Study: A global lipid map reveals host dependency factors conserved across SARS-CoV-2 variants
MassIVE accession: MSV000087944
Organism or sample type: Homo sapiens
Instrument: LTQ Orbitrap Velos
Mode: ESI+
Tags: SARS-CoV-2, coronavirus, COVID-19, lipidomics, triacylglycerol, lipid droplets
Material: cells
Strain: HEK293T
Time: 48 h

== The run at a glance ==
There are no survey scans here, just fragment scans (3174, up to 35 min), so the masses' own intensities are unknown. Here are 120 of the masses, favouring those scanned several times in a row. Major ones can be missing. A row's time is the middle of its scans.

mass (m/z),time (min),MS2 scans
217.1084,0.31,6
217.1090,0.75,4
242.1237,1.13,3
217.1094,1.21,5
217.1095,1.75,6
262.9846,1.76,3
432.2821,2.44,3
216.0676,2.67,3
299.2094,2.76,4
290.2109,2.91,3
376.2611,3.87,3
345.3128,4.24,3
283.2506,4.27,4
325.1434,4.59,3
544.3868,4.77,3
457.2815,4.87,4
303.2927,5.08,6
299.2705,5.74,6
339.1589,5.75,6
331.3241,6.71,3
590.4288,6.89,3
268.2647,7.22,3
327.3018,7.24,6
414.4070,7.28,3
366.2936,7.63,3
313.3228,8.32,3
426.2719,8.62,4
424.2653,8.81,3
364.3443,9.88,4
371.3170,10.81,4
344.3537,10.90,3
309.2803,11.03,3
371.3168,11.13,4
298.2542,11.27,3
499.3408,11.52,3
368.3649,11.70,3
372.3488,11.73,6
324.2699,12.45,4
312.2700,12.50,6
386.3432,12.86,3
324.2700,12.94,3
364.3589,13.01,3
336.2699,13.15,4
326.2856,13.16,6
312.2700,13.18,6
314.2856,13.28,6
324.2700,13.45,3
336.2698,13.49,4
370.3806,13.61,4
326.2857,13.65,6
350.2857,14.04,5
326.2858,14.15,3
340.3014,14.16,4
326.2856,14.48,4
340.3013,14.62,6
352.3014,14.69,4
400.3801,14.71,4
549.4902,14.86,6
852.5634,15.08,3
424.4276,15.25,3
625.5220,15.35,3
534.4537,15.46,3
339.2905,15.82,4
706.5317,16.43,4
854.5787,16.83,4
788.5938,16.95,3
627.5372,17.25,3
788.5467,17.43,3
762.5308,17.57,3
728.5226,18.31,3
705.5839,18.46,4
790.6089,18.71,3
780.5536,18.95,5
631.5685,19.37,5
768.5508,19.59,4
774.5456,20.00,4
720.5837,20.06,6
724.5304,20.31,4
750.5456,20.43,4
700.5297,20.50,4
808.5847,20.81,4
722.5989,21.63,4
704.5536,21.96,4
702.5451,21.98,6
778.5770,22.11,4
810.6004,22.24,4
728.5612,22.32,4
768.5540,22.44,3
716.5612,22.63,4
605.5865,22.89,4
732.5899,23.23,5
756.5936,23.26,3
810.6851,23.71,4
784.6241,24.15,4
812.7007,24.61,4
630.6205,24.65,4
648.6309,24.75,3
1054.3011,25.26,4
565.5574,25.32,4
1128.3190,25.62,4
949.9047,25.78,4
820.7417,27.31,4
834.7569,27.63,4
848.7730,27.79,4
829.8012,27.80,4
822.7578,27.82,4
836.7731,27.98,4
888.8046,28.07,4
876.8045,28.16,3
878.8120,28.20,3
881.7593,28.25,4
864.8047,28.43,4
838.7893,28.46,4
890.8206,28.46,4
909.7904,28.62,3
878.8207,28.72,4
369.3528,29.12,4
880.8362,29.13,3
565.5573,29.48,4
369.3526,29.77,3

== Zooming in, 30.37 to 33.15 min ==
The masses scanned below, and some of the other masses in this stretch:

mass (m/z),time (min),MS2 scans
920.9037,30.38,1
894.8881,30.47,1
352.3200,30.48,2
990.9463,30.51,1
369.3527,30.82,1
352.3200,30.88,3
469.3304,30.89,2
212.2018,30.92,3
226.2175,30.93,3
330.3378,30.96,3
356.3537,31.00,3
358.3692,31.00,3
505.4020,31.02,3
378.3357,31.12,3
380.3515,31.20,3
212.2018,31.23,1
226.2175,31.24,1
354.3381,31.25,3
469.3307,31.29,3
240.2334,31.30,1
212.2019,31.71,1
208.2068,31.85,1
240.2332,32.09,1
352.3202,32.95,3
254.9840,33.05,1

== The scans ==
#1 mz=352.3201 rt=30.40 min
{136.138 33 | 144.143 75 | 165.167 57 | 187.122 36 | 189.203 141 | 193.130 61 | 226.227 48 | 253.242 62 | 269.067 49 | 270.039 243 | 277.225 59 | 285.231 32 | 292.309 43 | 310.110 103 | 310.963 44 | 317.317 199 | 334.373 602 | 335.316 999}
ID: Ion formula probably C20H43NNaO2+. This ion alone may not settle the call. Much of the strong signal is not assigned to this ion.

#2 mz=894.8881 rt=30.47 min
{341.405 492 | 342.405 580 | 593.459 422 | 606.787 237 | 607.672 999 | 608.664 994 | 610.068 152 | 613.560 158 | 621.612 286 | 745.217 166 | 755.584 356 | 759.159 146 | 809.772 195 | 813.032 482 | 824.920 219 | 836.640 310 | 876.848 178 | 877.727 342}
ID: Ion formula probably C57H116NO5+.

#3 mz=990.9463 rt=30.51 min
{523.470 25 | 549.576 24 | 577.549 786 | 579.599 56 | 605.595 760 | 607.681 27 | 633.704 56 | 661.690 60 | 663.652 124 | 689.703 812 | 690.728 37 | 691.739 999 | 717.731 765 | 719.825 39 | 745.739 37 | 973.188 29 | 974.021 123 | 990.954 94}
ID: Ion formula probably C63H124NO6+.

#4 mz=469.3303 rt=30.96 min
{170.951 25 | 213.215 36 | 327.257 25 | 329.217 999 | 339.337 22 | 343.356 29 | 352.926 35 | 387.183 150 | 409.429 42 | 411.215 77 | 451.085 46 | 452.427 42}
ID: Ion formula probably C28H46NaO4+. A better scan would help confirm this. Much of the strong signal is not assigned to this ion.

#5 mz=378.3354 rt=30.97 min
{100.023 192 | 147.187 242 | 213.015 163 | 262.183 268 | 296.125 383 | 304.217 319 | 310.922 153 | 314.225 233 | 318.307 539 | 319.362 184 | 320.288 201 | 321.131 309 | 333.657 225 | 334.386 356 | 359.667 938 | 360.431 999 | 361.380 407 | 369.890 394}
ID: Ion formula probably C22H45NNaO2+. This ion alone may not settle the call. Much of the strong signal is not assigned to this ion.

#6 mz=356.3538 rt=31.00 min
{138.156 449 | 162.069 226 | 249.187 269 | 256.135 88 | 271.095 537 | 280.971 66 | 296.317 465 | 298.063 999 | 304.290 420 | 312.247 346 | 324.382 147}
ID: Ion formula probably C22H46NO2+. Much of the strong signal is not assigned to this ion.

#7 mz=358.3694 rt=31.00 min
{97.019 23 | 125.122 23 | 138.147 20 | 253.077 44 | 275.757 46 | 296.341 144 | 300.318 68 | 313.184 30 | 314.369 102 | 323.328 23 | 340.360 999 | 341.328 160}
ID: Ion formula C22H48NO2+; adduct and structure open. A better scan would help confirm this.

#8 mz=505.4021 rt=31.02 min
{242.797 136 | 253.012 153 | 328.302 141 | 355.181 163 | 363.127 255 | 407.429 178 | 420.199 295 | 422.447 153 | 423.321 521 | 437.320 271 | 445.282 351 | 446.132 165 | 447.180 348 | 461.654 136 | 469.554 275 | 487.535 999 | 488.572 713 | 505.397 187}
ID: Ion formula probably C30H53N2O4+. A better scan would help confirm this. Much of the strong signal is not assigned to this ion.

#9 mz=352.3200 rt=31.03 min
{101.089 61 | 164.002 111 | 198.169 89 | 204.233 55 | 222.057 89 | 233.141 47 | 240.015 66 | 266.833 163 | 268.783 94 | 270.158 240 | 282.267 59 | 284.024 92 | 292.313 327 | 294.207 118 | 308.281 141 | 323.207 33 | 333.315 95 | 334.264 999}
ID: Ion formula probably C20H43NNaO2+. This ion alone may not settle the call. Much of the strong signal is not assigned to this ion.

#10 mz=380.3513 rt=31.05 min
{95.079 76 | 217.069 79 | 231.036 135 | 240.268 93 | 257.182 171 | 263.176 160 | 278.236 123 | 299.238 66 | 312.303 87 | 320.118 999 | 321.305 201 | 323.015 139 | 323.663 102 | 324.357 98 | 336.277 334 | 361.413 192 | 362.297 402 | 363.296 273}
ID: Ion formula probably C22H47NNaO2+. This ion alone may not settle the call. Much of the strong signal is not assigned to this ion.

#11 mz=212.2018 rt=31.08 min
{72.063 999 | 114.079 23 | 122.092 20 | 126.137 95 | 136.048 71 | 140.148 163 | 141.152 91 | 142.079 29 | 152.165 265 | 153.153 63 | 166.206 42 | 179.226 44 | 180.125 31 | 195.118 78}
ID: Ion formula probably C13H26NO+. A better scan would help confirm this. Much of the strong signal is not assigned to this ion.

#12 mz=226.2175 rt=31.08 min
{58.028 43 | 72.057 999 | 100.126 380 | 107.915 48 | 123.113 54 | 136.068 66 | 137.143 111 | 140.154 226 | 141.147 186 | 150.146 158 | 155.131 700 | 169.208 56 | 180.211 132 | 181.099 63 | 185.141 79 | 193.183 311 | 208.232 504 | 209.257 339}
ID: Ion formula probably C14H28NO+.

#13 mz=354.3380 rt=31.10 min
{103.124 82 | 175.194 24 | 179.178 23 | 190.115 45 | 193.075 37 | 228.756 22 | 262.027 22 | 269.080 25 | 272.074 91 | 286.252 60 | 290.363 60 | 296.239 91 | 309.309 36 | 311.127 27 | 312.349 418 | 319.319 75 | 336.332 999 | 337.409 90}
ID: Ion formula probably C22H44NO2+.

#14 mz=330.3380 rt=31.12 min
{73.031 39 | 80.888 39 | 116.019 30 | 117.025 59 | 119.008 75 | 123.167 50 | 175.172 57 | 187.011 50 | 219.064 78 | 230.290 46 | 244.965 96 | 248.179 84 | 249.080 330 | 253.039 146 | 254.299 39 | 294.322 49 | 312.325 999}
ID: Ion formula probably C20H44NO2+.

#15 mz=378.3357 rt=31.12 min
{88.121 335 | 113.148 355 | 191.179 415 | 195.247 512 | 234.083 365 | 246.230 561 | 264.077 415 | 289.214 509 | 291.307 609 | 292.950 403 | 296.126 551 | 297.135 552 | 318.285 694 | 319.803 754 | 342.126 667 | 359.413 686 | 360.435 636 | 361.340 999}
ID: Ion formula C22H45NNaO2+; adduct and structure open. This ion alone may not settle the call. Much of the strong signal is not assigned to this ion.

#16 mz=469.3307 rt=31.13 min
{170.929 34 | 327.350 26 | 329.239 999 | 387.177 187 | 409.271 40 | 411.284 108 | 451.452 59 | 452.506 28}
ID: Ion formula probably C28H46NaO4+. A better scan would help confirm this. Much of the strong signal is not assigned to this ion.

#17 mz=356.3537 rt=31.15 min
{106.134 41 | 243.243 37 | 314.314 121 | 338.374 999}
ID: Ion formula C22H46NO2+; adduct and structure open. Much of the strong signal is not assigned to this ion.

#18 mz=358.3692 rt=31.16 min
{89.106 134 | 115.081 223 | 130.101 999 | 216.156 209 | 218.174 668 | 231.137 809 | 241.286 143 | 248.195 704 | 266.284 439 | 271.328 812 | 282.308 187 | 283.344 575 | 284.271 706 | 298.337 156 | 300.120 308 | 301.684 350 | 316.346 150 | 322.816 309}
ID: Ion formula probably C22H48NO2+.

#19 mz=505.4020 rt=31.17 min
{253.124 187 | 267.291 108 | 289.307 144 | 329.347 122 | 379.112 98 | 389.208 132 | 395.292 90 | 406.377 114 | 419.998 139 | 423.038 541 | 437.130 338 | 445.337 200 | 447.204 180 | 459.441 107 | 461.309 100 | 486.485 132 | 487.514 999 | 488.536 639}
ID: Ion formula probably C30H53N2O4+. A better scan would help confirm this. Much of the strong signal is not assigned to this ion.

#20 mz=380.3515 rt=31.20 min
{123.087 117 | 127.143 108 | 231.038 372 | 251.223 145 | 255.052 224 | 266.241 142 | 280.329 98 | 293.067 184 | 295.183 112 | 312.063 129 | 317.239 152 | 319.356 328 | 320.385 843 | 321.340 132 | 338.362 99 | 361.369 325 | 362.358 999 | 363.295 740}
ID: Ion formula probably C22H47NNaO2+. This ion alone may not settle the call. Much of the strong signal is not assigned to this ion.

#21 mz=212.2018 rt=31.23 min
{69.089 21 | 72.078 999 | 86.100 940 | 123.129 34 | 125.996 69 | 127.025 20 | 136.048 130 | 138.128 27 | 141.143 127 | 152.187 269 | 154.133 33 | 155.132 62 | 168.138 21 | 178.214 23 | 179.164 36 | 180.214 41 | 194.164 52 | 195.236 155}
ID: Ion formula probably C13H26NO+. A better scan would help confirm this. Much of the strong signal is not assigned to this ion.

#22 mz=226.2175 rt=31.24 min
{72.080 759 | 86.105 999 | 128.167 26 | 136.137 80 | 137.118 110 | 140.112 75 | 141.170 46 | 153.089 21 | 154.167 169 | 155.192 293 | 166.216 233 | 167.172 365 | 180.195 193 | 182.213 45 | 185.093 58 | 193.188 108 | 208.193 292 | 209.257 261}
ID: Ion formula probably C14H28NO+. A better scan would help confirm this. Much of the strong signal is not assigned to this ion.

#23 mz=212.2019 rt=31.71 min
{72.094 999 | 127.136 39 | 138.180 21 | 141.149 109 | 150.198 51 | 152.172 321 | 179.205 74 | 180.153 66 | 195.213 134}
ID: Ion formula C13H26NO+; adduct and structure open. (p = 0.92)

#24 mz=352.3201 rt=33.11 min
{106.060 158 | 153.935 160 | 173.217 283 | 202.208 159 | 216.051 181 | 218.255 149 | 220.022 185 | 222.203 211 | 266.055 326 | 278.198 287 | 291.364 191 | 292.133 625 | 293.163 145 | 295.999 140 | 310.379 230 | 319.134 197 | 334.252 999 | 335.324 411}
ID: Ion formula probably C20H43NNaO2+. This ion alone may not settle the call. Much of the strong signal is not assigned to this ion.

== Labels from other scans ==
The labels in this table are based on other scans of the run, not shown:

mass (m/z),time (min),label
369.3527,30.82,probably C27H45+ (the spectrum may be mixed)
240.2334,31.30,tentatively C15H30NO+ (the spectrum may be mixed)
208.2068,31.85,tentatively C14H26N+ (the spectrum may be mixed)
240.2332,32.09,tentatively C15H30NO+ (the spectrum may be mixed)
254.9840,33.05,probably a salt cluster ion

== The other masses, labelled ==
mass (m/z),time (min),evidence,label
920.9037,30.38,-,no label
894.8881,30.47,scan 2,tentatively C57H116NO5+
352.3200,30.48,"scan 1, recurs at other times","tentatively C20H43NNaO2+ (the spectrum may be mixed) (perhaps background, or a peak's tail)"
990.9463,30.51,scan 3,tentatively C63H124NO6+
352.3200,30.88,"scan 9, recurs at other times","tentatively C20H43NNaO2+ (the spectrum may be mixed) (perhaps background, or a peak's tail)"
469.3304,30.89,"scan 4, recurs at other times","tentatively C28H46NaO4+ (the spectrum may be mixed) (perhaps background, or a peak's tail)"
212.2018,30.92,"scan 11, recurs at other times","tentatively C13H26NO+ (the spectrum may be mixed) (perhaps background, or a peak's tail)"
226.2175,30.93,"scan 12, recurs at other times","tentatively C14H28NO+ (perhaps background, or a peak's tail)"
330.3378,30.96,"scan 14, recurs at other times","tentatively C20H44NO2+ (perhaps background, or a peak's tail)"
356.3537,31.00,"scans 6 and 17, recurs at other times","tentatively C22H46NO2+ (the spectrum may be mixed) (perhaps background, or a peak's tail)"
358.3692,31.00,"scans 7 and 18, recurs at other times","probably C22H48NO2+ (perhaps background, or a peak's tail)"
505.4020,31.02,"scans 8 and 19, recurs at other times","tentatively C30H53N2O4+ (the spectrum may be mixed) (perhaps background, or a peak's tail)"
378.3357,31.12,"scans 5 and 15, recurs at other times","tentatively C22H45NNaO2+ (the spectrum may be mixed) (perhaps background, or a peak's tail)"
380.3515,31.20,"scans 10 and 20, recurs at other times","tentatively C22H47NNaO2+ (the spectrum may be mixed) (perhaps background, or a peak's tail)"
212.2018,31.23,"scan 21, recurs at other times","tentatively C13H26NO+ (the spectrum may be mixed) (perhaps background, or a peak's tail)"
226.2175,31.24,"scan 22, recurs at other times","tentatively C14H28NO+ (the spectrum may be mixed) (perhaps background, or a peak's tail)"
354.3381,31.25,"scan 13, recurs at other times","tentatively C22H44NO2+ (perhaps background, or a peak's tail)"
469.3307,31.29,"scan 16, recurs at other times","tentatively C28H46NaO4+ (the spectrum may be mixed) (perhaps background, or a peak's tail)"
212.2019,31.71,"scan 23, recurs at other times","C13H26NO+ (perhaps background, or a peak's tail)"
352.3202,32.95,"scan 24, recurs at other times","tentatively C20H43NNaO2+ (the spectrum may be mixed) (perhaps background, or a peak's tail)"